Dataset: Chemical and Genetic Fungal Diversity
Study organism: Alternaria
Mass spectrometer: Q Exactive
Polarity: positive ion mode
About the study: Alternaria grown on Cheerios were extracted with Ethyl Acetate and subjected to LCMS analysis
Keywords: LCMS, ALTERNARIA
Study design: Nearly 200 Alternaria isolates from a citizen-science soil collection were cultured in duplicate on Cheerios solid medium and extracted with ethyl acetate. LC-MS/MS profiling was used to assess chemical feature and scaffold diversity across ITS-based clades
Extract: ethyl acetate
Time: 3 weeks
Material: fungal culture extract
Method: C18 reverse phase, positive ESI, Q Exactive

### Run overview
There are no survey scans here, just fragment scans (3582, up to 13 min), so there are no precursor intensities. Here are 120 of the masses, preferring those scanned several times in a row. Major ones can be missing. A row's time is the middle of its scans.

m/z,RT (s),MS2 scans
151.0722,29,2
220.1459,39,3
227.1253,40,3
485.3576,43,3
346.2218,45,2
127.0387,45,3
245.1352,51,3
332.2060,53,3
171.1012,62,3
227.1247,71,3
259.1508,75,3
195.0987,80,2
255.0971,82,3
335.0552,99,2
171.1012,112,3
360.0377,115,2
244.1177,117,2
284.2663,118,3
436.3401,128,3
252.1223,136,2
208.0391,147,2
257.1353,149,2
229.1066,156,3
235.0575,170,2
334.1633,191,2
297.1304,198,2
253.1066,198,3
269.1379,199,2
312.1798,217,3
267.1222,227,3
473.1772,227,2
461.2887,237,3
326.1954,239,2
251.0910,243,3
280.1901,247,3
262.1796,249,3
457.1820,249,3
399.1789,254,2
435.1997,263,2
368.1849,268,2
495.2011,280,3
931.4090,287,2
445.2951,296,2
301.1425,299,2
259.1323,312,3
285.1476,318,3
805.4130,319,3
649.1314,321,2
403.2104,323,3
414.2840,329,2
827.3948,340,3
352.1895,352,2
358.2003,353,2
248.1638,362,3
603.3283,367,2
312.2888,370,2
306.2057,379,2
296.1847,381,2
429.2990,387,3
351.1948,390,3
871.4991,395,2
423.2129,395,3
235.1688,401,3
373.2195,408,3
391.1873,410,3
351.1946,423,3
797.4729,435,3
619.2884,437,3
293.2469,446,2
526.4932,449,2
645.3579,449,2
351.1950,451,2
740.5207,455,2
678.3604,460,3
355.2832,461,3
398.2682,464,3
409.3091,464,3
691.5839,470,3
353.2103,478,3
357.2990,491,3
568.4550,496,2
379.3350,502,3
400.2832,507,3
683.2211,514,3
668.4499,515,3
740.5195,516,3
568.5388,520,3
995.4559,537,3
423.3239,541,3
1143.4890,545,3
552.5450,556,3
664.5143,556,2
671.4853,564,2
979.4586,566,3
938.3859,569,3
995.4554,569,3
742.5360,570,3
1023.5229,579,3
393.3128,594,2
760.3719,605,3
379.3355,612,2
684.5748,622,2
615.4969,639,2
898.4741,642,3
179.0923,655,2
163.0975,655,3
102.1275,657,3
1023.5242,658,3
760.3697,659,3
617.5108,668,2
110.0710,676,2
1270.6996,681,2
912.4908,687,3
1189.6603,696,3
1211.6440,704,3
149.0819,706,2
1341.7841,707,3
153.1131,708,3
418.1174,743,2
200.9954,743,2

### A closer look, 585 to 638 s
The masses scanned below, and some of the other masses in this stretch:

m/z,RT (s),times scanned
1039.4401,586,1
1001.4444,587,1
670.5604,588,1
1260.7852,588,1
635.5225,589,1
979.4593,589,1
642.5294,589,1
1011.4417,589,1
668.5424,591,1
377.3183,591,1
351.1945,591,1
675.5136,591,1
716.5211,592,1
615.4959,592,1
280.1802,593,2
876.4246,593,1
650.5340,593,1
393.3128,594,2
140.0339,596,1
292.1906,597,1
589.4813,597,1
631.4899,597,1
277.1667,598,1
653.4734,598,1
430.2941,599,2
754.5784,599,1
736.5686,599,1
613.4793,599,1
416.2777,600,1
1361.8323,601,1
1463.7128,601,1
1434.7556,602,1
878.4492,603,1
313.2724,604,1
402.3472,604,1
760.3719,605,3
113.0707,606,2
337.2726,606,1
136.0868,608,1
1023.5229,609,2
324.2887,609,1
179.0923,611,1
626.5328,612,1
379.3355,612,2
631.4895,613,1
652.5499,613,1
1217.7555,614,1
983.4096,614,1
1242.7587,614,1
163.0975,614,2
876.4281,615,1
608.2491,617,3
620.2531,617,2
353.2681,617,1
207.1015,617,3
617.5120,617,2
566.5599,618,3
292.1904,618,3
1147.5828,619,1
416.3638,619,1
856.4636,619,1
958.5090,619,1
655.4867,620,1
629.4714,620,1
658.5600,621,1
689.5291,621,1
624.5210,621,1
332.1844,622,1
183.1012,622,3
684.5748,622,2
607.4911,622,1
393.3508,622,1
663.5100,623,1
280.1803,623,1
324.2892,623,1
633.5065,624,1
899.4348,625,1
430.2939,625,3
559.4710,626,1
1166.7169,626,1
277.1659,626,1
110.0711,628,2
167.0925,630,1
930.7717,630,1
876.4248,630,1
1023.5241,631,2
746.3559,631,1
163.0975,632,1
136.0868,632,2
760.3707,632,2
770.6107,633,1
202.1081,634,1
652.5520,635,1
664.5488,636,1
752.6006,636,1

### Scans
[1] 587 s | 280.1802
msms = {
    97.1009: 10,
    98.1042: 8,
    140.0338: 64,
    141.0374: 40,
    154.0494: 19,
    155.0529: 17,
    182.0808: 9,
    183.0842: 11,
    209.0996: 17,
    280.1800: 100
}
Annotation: Small ions: 97.1009 C7H13+.

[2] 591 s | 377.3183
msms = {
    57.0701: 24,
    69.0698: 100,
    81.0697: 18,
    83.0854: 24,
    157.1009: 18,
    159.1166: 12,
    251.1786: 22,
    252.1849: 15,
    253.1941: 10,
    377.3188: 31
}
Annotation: The ion is C28H41+. (p = 1.00).
Annotated peaks: 57.0701: C4H9+; 69.0698: C5H9+; 81.0697: C6H9+; 83.0854: C6H11+; 157.1009: C12H13+; 159.1166: C12H15+; 251.1786: C19H23+; 253.1941: C19H25+; 377.3188: precursor

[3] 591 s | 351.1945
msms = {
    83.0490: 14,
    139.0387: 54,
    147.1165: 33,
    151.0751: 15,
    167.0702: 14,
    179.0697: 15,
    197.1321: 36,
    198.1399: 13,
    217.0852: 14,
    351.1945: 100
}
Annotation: Best ion formula, uncertain: C23H27O3+. (p = 0.89).
Annotated peaks: 83.0490: C5H7O+; 139.0387: C7H7O3+; 147.1165: C11H15+; 151.0751: C9H11O2+; 167.0702: C9H11O3+; 179.0697: C10H11O3+; 197.1321: C15H17+; 198.1399: C15H18+•; 217.0852: C13H13O3+; 351.1945: precursor

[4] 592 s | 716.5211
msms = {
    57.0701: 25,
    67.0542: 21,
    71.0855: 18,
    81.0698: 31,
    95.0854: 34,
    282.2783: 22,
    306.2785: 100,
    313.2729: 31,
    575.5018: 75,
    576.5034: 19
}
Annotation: phosphatidylethanolamine; PE 34:2; C39H74NO8P; [M+H]+.
Annotated peaks: 57.0701: C4H9+; 67.0542: C5H7+; 71.0855: C5H11+; 81.0698: C6H9+; 95.0854: C7H11+; 282.2783: C18H36NO+; 306.2785: C20H36NO+; 313.2729: C19H37O3+; 575.5018: C37H67O4+

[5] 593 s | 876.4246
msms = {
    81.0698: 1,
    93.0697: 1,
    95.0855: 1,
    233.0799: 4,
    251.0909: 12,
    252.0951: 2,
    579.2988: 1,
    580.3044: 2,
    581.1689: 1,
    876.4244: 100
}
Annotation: Best ion formula, uncertain: C46H59N7NaO9+. (p = 0.51).
Annotated peaks: 81.0698: C6H9+; 93.0697: C7H9+; 95.0855: C7H11+; 876.4244: precursor

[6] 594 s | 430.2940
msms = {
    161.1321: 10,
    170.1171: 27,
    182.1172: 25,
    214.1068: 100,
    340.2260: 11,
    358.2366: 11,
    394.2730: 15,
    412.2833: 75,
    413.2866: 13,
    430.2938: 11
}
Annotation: Level 2: C26H39NO4 | [M+H]+ | CCC(C)c1c(O)c(C(=O)C2C3C(C)CC(C)CC3C=CC2C2(C)OC2C)c(O)n1C.
Annotated peaks: 161.1321: C12H17+; 170.1171: C9H16NO2+ from *c1c(O)c(C(C)CC)n(C)c1O; 182.1172: C10H16NO2+; 214.1068: C10H16NO4+; 340.2260: C22H30NO2+ loss of C4H10O2; 358.2366: C22H32NO3+ from *C1C=CC2CC(C)CC(C)C2C1C(=O)c1c(O)c(C(C)CC)n(C)c1O; 394.2730: C26H36NO2+ loss of 2 H2O; 412.2833: C26H38NO3+ loss of H2O; 430.2938: precursor

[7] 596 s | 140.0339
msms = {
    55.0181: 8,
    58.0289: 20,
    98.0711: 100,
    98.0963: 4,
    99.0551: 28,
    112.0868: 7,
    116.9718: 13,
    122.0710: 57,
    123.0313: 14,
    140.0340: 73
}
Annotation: Best ion formula, uncertain: C6H6NO3+.

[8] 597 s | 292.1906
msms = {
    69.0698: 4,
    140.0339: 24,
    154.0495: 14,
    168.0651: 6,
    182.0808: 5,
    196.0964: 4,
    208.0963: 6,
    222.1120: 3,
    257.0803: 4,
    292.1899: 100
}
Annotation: Likely formula C17H25NO3 ([M+H]+, ion C17H26NO3+). (p = 0.94).
Ranked candidates for C17H25NO3 [M+H]+: Fusaricide, CCC1Oc2ccn(O)c(=O)c2C2C(C)CC(C)CC12C: 0.22; Chromenopyridin A, COn1ccc2c(c1=O)C1C(C)CC(C)CC1(C)C(C)O2: 0.03; CCC1CC(C)CC2(C)C(C)Oc3ccn(O)c(=O)c3C12 (in silico): 0.03; something else: 0.72
Annotated peaks: 69.0698: C5H9+; 140.0339: C6H6NO3+; 154.0495: C7H8NO3+; 168.0651: C8H10NO3+; 182.0808: C9H12NO3+; 196.0964: C10H14NO3+ loss of C7H12; 208.0963: C11H14NO3+ loss of C6H12; 222.1120: C12H16NO3+ loss of C5H10; 292.1899: precursor

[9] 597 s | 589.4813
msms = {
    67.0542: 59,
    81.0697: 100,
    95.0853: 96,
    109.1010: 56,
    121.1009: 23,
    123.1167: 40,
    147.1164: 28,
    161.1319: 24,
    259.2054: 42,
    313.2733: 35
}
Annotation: Precursor ion composition C37H65O5+; no structure assigned.
Annotated peaks: 67.0542: C5H7+; 81.0697: C6H9+; 95.0853: C7H11+; 109.1010: C8H13+; 121.1009: C9H13+; 123.1167: C9H15+; 147.1164: C11H15+; 161.1319: C12H17+; 259.2054: C18H27O+; 313.2733: C19H37O3+

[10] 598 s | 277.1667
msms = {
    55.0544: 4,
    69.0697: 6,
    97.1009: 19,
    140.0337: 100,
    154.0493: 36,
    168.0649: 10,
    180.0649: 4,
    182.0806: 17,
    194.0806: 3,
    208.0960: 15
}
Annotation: Small ions: 97.1009 C7H13+, 69.0697 C5H9+.

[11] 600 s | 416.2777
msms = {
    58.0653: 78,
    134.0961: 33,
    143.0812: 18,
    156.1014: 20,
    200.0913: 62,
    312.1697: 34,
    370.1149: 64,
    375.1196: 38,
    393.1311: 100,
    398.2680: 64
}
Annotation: The ion is C25H38NO4+. A better scan would help confirm this.

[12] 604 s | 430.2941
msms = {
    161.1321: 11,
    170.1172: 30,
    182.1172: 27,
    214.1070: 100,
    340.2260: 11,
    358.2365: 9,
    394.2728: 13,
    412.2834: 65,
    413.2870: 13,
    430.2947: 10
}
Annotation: Level 2: C26H39NO4 | [M+H]+ | CCC(C)c1c(O)c(C(=O)C2C3C(C)CC(C)CC3C=CC2C2(C)OC2C)c(O)n1C.
Annotated peaks: 161.1321: C12H17+; 170.1172: C9H16NO2+ from *c1c(O)c(C(C)CC)n(C)c1O; 182.1172: C10H16NO2+; 214.1070: C10H16NO4+; 340.2260: C22H30NO2+ loss of C4H10O2; 358.2365: C22H32NO3+ from *C1C=CC2CC(C)CC(C)C2C1C(=O)c1c(O)c(C(C)CC)n(C)c1O; 394.2728: C26H36NO2+ loss of 2 H2O; 412.2834: C26H38NO3+ loss of H2O; 430.2947: precursor

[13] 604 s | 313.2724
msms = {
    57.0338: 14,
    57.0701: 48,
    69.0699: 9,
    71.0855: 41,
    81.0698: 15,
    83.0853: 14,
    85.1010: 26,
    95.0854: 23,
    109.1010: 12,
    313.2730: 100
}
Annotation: The ion is C19H37O3+. (p = 1.00). Likely class: Glycerolipids.
Annotated peaks: 57.0338: C3H5O+; 57.0701: C4H9+; 69.0699: C5H9+; 71.0855: C5H11+; 81.0698: C6H9+; 83.0853: C6H11+; 85.1010: C6H13+; 95.0854: C7H11+; 109.1010: C8H13+; 313.2730: precursor

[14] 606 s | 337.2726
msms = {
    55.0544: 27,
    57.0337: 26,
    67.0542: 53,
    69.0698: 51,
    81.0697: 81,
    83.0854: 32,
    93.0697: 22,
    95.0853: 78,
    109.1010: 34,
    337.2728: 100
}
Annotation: The ion is C21H37O3+. (p = 1.00).
Annotated peaks: 55.0544: C4H7+; 57.0337: C3H5O+; 67.0542: C5H7+; 69.0698: C5H9+; 81.0697: C6H9+; 83.0854: C6H11+; 93.0697: C7H9+; 95.0853: C7H11+; 109.1010: C8H13+; 337.2728: precursor

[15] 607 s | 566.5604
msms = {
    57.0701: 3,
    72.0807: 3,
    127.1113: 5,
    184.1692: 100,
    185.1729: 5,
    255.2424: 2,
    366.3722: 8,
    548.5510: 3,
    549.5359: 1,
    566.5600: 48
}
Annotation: Likely formula C35H71N3O2 ([M+H]+, ion C35H72N3O2+). (p = 0.88).
Ranked candidates for C35H71N3O2 [M+H]+: CCCCCCCCCCCCCCCCCCCC(=O)NCCCCNCCCNC(=O)CCCCCCC (in silico): 0.14; something else: 0.86
Annotated peaks: 127.1113: C8H15O+; 184.1692: C11H22NO+; 366.3722: C24H48NO+; 566.5600: precursor

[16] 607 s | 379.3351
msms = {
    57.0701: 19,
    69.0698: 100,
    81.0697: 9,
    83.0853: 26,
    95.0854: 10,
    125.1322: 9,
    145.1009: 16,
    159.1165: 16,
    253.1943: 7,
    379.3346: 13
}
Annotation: The ion is C28H43+. (p = 1.00).
Ranked candidates: Ergosterol, CC(C)C(C)C=CC(C)C1CCC2C3=CC=C4CC(O)CCC4(C)C3CCC21C as [M+H-H2O]+: 0.26; CC(C)C(C)C=CC(C)C1CCC2C3C(O)C=C4CC(O)CCC4(C)C3CCC12C as [M+H-2H2O]+: 0.08; CC1=C(C=CC2=CCCC3(C)C2CCC3C(C)C=CC(C)C(C)C)CC(O)CC1 as [M+H-H2O]+: 0.04; ergosta-7,22-diene-3beta,6beta-diol, CC(C)C(C)C=CC(C)C1CCC2C3=CC(O)C4CC(O)CCC4(C)C3CCC21C as [M+H-2H2O]+: 0.03; something else: 0.59
Annotated peaks: 57.0701: C4H9+; 69.0698: C5H9+; 81.0697: C6H9+; 83.0853: C6H11+; 95.0854: C7H11+; 125.1322: C9H17+; 145.1009: C11H13+; 159.1165: C12H15+; 253.1943: C19H25+; 379.3346: precursor

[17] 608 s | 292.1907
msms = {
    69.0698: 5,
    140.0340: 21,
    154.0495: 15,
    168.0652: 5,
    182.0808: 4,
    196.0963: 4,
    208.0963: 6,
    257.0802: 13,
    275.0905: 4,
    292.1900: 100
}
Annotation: Likely formula C17H25NO3 ([M+H]+, ion C17H26NO3+). (p = 0.95).
Ranked candidates for C17H25NO3 [M+H]+: Fusaricide, CCC1Oc2ccn(O)c(=O)c2C2C(C)CC(C)CC12C: 0.22; Chromenopyridin A, COn1ccc2c(c1=O)C1C(C)CC(C)CC1(C)C(C)O2: 0.03; CCC1CC(C)CC2(C)C(C)Oc3ccn(O)c(=O)c3C12 (in silico): 0.03; something else: 0.72
Annotated peaks: 69.0698: C5H9+; 140.0340: C6H6NO3+; 154.0495: C7H8NO3+; 168.0652: C8H10NO3+; 182.0808: C9H12NO3+; 196.0963: C10H14NO3+ loss of C7H12; 208.0963: C11H14NO3+ loss of C6H12; 292.1900: precursor

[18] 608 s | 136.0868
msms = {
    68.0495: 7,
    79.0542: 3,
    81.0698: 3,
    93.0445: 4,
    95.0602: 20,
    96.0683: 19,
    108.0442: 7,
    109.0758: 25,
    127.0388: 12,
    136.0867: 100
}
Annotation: The ion is C7H10N3+. (p = 1.00).
Annotated peaks: 68.0495: C4H6N+ loss of C3H4N2; 79.0542: C6H7+ loss of CH3N3; 81.0698: C6H9+ loss of CHN3; 93.0445: C5H5N2+ loss of C2H5N; 95.0602: C5H7N2+ loss of C2H3N; 109.0758: C6H9N2+ loss of HCN; 136.0867: precursor

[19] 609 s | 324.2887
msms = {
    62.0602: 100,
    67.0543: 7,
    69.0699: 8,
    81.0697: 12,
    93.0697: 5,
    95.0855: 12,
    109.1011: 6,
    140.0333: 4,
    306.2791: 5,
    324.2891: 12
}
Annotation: [M+H]+ of NAE 18:2, C20H37NO2. (p = 0.97).
Annotated peaks: 62.0602: C2H8NO+; 67.0543: C5H7+; 69.0699: C5H9+; 81.0697: C6H9+; 93.0697: C7H9+; 95.0855: C7H11+; 109.1011: C8H13+; 306.2791: C20H36NO+ loss of H2O; 324.2891: precursor

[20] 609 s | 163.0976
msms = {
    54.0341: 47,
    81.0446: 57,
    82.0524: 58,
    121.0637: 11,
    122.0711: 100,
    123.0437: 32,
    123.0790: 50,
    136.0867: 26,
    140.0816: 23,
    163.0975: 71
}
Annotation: The ion is C8H11N4+. (p = 1.00).
Annotated peaks: 54.0341: C3H4N+; 81.0446: C4H5N2+ loss of C4H6N2; 121.0637: C6H7N3+•; 122.0711: C6H8N3+ loss of C2H3N; 123.0790: C6H9N3+•; 136.0867: C7H10N3+ loss of HCN; 163.0975: precursor

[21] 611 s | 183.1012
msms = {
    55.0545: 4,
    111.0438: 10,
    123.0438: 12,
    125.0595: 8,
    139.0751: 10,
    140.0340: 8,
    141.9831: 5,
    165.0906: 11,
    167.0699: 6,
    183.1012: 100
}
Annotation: Likely formula C10H14O3 ([M+H]+, ion C10H15O3+). (p = 0.82).
Annotated peaks: 55.0545: C4H7+; 111.0438: C6H7O2+ loss of C4H8O; 123.0438: C7H7O2+ loss of C3H8O; 125.0595: C7H9O2+ loss of C3H6O; 139.0751: C8H11O2+ loss of C2H4O; 165.0906: C10H13O2+ loss of H2O; 167.0699: C9H11O3+ loss of CH4; 183.1012: precursor

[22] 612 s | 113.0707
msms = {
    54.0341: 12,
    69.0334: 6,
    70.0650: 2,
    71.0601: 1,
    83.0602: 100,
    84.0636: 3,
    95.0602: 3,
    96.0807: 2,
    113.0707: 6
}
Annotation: The ion is C5H9N2O+. (p = 1.00).
Annotated peaks: 54.0341: C3H4N+ loss of C2H5NO; 69.0334: C4H5O+ loss of CH4N2; 83.0602: C4H7N2+ loss of CH2O; 113.0707: precursor

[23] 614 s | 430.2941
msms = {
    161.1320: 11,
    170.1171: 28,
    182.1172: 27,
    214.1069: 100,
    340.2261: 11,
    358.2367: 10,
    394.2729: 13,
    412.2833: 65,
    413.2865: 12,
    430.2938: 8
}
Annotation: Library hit: CCC(C)c1c(O)c(C(=O)C2C3C(C)CC(C)CC3C=CC2C2(C)OC2C)c(O)n1C; C26H39NO4; [M+H]+.
Annotated peaks: 161.1320: C12H17+; 170.1171: C9H16NO2+ from *c1c(O)c(C(C)CC)n(C)c1O; 182.1172: C10H16NO2+; 214.1069: C10H16NO4+; 340.2261: C22H30NO2+ loss of C4H10O2; 358.2367: C22H32NO3+ from *C1C=CC2CC(C)CC(C)C2C1C(=O)c1c(O)c(C(C)CC)n(C)c1O; 394.2729: C26H36NO2+ loss of 2 H2O; 412.2833: C26H38NO3+ loss of H2O; 430.2938: precursor

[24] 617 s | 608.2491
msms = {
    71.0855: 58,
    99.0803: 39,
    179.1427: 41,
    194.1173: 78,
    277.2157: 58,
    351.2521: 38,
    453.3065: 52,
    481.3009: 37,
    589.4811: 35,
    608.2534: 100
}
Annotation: Small ions: 99.0803 C6H11O+, 71.0855 C5H11+. Ranked ion formulas (unconfirmed): C21H42N3O17+ 0.29.

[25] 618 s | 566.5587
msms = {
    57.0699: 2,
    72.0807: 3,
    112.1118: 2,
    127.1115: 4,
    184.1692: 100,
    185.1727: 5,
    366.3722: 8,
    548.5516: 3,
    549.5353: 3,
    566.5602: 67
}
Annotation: Likely formula C35H71N3O2 ([M+H]+, ion C35H72N3O2+). (p = 0.88).
Ranked candidates for C35H71N3O2 [M+H]+: CCCCCCCCCCCCCCCCCCCC(=O)NCCCCNCCCNC(=O)CCCCCCC (in silico): 0.14; something else: 0.86
Annotated peaks: 127.1115: C8H15O+; 184.1692: C11H22NO+; 366.3722: C24H48NO+; 566.5602: precursor

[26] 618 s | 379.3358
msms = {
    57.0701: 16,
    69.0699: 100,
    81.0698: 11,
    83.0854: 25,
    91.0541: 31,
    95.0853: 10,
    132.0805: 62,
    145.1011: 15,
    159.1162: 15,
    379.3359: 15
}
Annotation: The ion is C28H43+. (p = 1.00).
Ranked candidates: Ergosterol, CC(C)C(C)C=CC(C)C1CCC2C3=CC=C4CC(O)CCC4(C)C3CCC21C as [M+H-H2O]+: 0.26; CC(C)C(C)C=CC(C)C1CCC2C3C(O)C=C4CC(O)CCC4(C)C3CCC12C as [M+H-2H2O]+: 0.08; CC1=C(C=CC2=CCCC3(C)C2CCC3C(C)C=CC(C)C(C)C)CC(O)CC1 as [M+H-H2O]+: 0.04; ergosta-7,22-diene-3beta,6beta-diol, CC(C)C(C)C=CC(C)C1CCC2C3=CC(O)C4CC(O)CCC4(C)C3CCC21C as [M+H-2H2O]+: 0.03; something else: 0.59
Annotated peaks: 57.0701: C4H9+; 69.0699: C5H9+; 81.0698: C6H9+; 83.0854: C6H11+; 91.0541: C7H7+; 95.0853: C7H11+; 145.1011: C11H13+; 159.1162: C12H15+; 379.3359: precursor

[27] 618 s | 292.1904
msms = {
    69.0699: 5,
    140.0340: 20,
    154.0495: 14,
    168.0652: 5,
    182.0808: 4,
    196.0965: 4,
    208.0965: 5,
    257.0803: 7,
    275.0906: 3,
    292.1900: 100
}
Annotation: Likely formula C17H25NO3 ([M+H]+, ion C17H26NO3+). (p = 0.94).
Ranked candidates for C17H25NO3 [M+H]+: Fusaricide, CCC1Oc2ccn(O)c(=O)c2C2C(C)CC(C)CC12C: 0.22; Chromenopyridin A, COn1ccc2c(c1=O)C1C(C)CC(C)CC1(C)C(C)O2: 0.03; CCC1CC(C)CC2(C)C(C)Oc3ccn(O)c(=O)c3C12 (in silico): 0.03; something else: 0.72
Annotated peaks: 69.0699: C5H9+; 140.0340: C6H6NO3+; 154.0495: C7H8NO3+; 168.0652: C8H10NO3+; 182.0808: C9H12NO3+; 196.0965: C10H14NO3+ loss of C7H12; 208.0965: C11H14NO3+ loss of C6H12; 292.1900: precursor

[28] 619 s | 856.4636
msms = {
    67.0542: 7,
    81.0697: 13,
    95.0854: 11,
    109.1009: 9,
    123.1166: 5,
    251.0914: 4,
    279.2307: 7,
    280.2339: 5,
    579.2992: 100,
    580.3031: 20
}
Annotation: Small ions: 123.1166 C9H15+, 109.1009 C8H13+, 95.0854 C7H11+, 81.0697 C6H9+, 67.0542 C5H7+.

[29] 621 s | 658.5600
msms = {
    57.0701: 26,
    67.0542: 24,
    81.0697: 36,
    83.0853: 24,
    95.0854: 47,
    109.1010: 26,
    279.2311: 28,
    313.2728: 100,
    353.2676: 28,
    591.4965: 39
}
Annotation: The ion is C38H76NO7+. (p = 0.99).
Annotated peaks: 57.0701: C4H9+; 67.0542: C5H7+; 81.0697: C6H9+; 83.0853: C6H11+; 95.0854: C7H11+; 109.1010: C8H13+; 279.2311: C18H31O2+; 313.2728: C19H37O3+; 353.2676: C21H37O4+; 591.4965: C37H67O5+

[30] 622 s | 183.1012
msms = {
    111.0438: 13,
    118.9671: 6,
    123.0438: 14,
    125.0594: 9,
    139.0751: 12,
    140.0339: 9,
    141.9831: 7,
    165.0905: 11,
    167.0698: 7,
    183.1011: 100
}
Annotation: Likely formula C10H14O3 ([M+H]+, ion C10H15O3+). (p = 0.82).
Annotated peaks: 111.0438: C6H7O2+ loss of C4H8O; 123.0438: C7H7O2+ loss of C3H8O; 125.0594: C7H9O2+ loss of C3H6O; 139.0751: C8H11O2+ loss of C2H4O; 165.0905: C10H13O2+ loss of H2O; 167.0698: C9H11O3+ loss of CH4; 183.1011: precursor

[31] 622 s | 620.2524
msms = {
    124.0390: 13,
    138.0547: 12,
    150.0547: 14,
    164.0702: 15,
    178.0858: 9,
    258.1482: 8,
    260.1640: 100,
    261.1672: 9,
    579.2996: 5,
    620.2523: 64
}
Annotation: Ranked ion formulas (unconfirmed): C27H42NO15+ 0.63. Assuming C27H42NO15+: peaks explained: 260.1640 C16H22NO2+, 258.1482 C16H20NO2+, 178.0858 C10H12NO2+, 164.0702 C9H10NO2+, 150.0547 C8H8NO2+.

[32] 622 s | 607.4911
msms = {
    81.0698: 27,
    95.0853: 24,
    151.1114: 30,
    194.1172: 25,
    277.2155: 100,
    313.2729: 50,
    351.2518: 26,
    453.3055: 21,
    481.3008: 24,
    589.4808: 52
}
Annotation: Best ion formula, uncertain: C37H67O6+.
Annotated peaks: 81.0698: C6H9+; 95.0853: C7H11+; 151.1114: C10H15O+; 277.2155: C18H29O2+; 313.2729: C19H37O3+; 351.2518: C21H35O4+; 589.4808: C37H65O5+ loss of H2O

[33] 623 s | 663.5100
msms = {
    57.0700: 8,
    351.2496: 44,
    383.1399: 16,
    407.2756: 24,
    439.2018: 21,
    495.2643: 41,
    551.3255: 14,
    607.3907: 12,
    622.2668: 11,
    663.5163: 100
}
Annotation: Small ions: 57.0700 C4H9+.

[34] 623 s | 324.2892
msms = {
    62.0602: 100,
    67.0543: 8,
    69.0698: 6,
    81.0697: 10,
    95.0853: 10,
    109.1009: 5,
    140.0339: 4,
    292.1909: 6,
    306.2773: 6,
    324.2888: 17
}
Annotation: [M+H]+ of NAE 18:2, C20H37NO2. (p = 0.98).
Annotated peaks: 62.0602: C2H8NO+; 67.0543: C5H7+; 69.0698: C5H9+; 81.0697: C6H9+; 95.0853: C7H11+; 109.1009: C8H13+; 306.2773: C20H36NO+ loss of H2O; 324.2888: precursor

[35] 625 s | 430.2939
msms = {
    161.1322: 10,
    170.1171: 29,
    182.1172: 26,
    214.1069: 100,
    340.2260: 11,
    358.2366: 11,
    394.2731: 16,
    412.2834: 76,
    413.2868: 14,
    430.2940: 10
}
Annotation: [M+H]+ of C26H39NO4; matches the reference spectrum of C1C(C)CC2C=CC(C3(C)OC3C)C(C(=O)c3c(O)c(C(C)CC)n(C)c3O)C2C1C.
Annotated peaks: 161.1322: C12H17+; 170.1171: C9H16NO2+ from *c1c(O)c(C(C)CC)n(C)c1O; 182.1172: C10H16NO2+; 214.1069: C10H16NO4+; 340.2260: C22H30NO2+ loss of C4H10O2; 358.2366: C22H32NO3+ from *C1C=CC2CC(C)CC(C)C2C1C(=O)c1c(O)c(C(C)CC)n(C)c1O; 394.2731: C26H36NO2+ loss of 2 H2O; 412.2834: C26H38NO3+ loss of H2O; 430.2940: precursor

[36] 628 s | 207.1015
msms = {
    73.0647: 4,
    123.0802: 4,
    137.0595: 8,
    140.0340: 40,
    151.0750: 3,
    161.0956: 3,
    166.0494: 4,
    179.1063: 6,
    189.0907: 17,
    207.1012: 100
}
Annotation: The ion is C12H15O3+.

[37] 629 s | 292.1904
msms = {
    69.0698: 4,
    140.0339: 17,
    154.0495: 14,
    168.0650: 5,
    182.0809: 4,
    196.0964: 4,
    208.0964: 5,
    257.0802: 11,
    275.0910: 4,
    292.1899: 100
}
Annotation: Likely formula C17H25NO3 ([M+H]+, ion C17H26NO3+). (p = 0.95).
Ranked candidates for C17H25NO3 [M+H]+: Fusaricide, CCC1Oc2ccn(O)c(=O)c2C2C(C)CC(C)CC12C: 0.22; Chromenopyridin A, COn1ccc2c(c1=O)C1C(C)CC(C)CC1(C)C(C)O2: 0.03; CCC1CC(C)CC2(C)C(C)Oc3ccn(O)c(=O)c3C12 (in silico): 0.03; something else: 0.72
Annotated peaks: 69.0698: C5H9+; 140.0339: C6H6NO3+; 154.0495: C7H8NO3+; 168.0650: C8H10NO3+; 182.0809: C9H12NO3+; 196.0964: C10H14NO3+ loss of C7H12; 208.0964: C11H14NO3+ loss of C6H12; 292.1899: precursor

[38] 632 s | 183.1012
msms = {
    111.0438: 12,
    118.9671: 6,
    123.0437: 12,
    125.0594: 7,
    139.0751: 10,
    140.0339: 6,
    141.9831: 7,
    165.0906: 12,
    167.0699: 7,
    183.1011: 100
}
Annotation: Likely formula C10H14O3 ([M+H]+, ion C10H15O3+). (p = 0.82).
Annotated peaks: 111.0438: C6H7O2+ loss of C4H8O; 123.0437: C7H7O2+ loss of C3H8O; 125.0594: C7H9O2+ loss of C3H6O; 139.0751: C8H11O2+ loss of C2H4O; 165.0906: C10H13O2+ loss of H2O; 167.0699: C9H11O3+ loss of CH4; 183.1011: precursor

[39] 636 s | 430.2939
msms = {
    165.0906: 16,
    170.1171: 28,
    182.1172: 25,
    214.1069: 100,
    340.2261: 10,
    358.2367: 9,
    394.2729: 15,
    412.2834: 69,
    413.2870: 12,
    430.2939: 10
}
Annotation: [M+H]+ of C26H39NO4; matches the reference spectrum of CCC(C)c1c(O)c(C(=O)C2C3C(C)CC(C)CC3C=CC2C2(C)OC2C)c(O)n1C.
Annotated peaks: 170.1171: C9H16NO2+ from *c1c(O)c(C(C)CC)n(C)c1O; 182.1172: C10H16NO2+; 214.1069: C10H16NO4+; 340.2261: C22H30NO2+ loss of C4H10O2; 358.2367: C22H32NO3+ from *C1C=CC2CC(C)CC(C)C2C1C(=O)c1c(O)c(C(C)CC)n(C)c1O; 394.2729: C26H36NO2+ loss of 2 H2O; 412.2834: C26H38NO3+ loss of H2O; 430.2939: precursor

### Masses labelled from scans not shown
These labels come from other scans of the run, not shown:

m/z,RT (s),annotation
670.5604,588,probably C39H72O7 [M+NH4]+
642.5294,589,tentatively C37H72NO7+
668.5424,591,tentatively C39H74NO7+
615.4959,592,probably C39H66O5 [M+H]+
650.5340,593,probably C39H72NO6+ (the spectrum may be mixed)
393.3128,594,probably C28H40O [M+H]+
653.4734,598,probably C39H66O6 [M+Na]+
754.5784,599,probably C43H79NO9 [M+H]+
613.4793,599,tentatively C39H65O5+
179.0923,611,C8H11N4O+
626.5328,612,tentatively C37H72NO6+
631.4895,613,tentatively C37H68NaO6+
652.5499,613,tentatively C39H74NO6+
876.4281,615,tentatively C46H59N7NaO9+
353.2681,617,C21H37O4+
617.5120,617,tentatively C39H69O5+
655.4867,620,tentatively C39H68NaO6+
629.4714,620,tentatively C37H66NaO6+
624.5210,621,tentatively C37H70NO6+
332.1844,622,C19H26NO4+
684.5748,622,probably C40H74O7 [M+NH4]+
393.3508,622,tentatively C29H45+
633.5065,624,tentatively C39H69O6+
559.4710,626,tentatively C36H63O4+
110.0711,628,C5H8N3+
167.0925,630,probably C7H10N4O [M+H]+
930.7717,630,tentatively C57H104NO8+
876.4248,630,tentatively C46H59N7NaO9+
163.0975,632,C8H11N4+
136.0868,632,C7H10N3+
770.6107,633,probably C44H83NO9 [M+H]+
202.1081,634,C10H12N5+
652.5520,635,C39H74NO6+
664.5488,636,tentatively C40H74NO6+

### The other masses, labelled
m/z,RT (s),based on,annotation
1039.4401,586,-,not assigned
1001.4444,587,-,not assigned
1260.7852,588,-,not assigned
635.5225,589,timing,probably [M+H-H2O]+ of the molecule that gives 670.5604 (C39H72O7)
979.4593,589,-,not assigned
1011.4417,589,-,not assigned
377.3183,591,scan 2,C28H41+
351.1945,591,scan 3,tentatively C23H27O3+
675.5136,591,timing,probably [M+Na]+ of the molecule that gives 670.5604 (C39H72O7)
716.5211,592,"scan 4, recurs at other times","PE 34:2, C39H74NO8P [M+H]+ (perhaps background, or a peak's tail)"
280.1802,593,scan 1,not assigned
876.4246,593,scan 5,tentatively C46H59N7NaO9+
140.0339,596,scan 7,tentatively C6H6NO3+
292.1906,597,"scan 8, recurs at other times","probably C17H25NO3 [M+H]+ (perhaps background, or a peak's tail)"
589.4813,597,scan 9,C37H65O5+
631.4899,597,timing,probably [M+H]+ of the molecule that gives 653.4734 (C39H66O6)
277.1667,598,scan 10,not assigned
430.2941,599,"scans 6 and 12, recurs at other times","putatively CCC(C)c1c(O)c(C(=O)C2C3C(C)CC(C)CC3C=CC2C2(C)OC2C)c(O)n1C, C26H39NO4 [M+H]+ (perhaps background, or a peak's tail)"
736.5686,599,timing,probably [M+H-H2O]+ of the molecule that gives 754.5784 (C43H79NO9)
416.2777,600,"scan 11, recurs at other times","probably C25H38NO4+ (perhaps background, or a peak's tail)"
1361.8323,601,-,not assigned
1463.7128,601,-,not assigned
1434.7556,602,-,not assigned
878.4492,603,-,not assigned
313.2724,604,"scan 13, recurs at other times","C19H37O3+ (perhaps background, or a peak's tail)"
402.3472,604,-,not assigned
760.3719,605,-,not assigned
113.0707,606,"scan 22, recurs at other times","C5H9N2O+ (perhaps background, or a peak's tail)"
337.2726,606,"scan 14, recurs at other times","C21H37O3+ (perhaps background, or a peak's tail)"
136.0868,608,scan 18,C7H10N3+
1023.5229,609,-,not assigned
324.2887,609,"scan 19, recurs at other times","NAE 18:2, C20H37NO2 [M+H]+ (perhaps background, or a peak's tail)"
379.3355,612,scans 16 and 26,C28H43+
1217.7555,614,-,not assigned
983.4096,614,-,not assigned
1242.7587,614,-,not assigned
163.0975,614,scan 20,C8H11N4+
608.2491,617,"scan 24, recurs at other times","not assigned (perhaps background, or a peak's tail)"
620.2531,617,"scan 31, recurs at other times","not assigned (perhaps background, or a peak's tail)"
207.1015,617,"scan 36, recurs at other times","probably C12H15O3+ (perhaps background, or a peak's tail)"
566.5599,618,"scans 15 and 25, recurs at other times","probably C35H71N3O2 [M+H]+ (perhaps background, or a peak's tail)"
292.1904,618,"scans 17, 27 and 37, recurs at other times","probably C17H25NO3 [M+H]+ (perhaps background, or a peak's tail)"
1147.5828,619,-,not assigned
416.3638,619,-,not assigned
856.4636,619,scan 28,not assigned
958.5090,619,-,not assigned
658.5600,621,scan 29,C38H76NO7+
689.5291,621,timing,probably [M+Na]+ of the molecule that gives 684.5748 (C40H74O7)
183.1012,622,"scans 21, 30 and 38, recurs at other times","probably C10H14O3 [M+H]+ (perhaps background, or a peak's tail)"
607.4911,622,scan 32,tentatively C37H67O6+
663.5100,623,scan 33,not assigned
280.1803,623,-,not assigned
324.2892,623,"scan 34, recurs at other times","NAE 18:2, C20H37NO2 [M+H]+ (perhaps background, or a peak's tail)"
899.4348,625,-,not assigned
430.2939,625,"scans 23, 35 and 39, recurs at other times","putatively CCC(C)c1c(O)c(C(=O)C2C3C(C)CC(C)CC3C=CC2C2(C)OC2C)c(O)n1C, C26H39NO4 [M+H]+ (perhaps background, or a peak's tail)"
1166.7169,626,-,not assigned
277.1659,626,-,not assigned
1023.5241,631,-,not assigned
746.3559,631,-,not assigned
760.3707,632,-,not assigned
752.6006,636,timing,probably [M+H-H2O]+ of the molecule that gives 770.6107 (C44H83NO9)

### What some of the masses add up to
- At 588 s, 3 masses probably come from one molecule, C39H72O7: 670.5604 [M+NH4]+, 675.5136 [M+Na]+ and 635.5225 [M+H-H2O]+.
- At 598 s, 2 masses probably come from one molecule, C39H66O6: 653.4734 [M+Na]+ and 631.4899 [M+H]+.
- At 599 s, 2 masses probably come from one molecule, C43H79NO9: 754.5784 [M+H]+ and 736.5686 [M+H-H2O]+.
- At 622 s, 2 masses probably come from one molecule, C40H74O7: 684.5748 [M+NH4]+ and 689.5291 [M+Na]+.
- At 633 s, 2 masses probably come from one molecule, C44H83NO9: 770.6107 [M+H]+ and 752.6006 [M+H-H2O]+.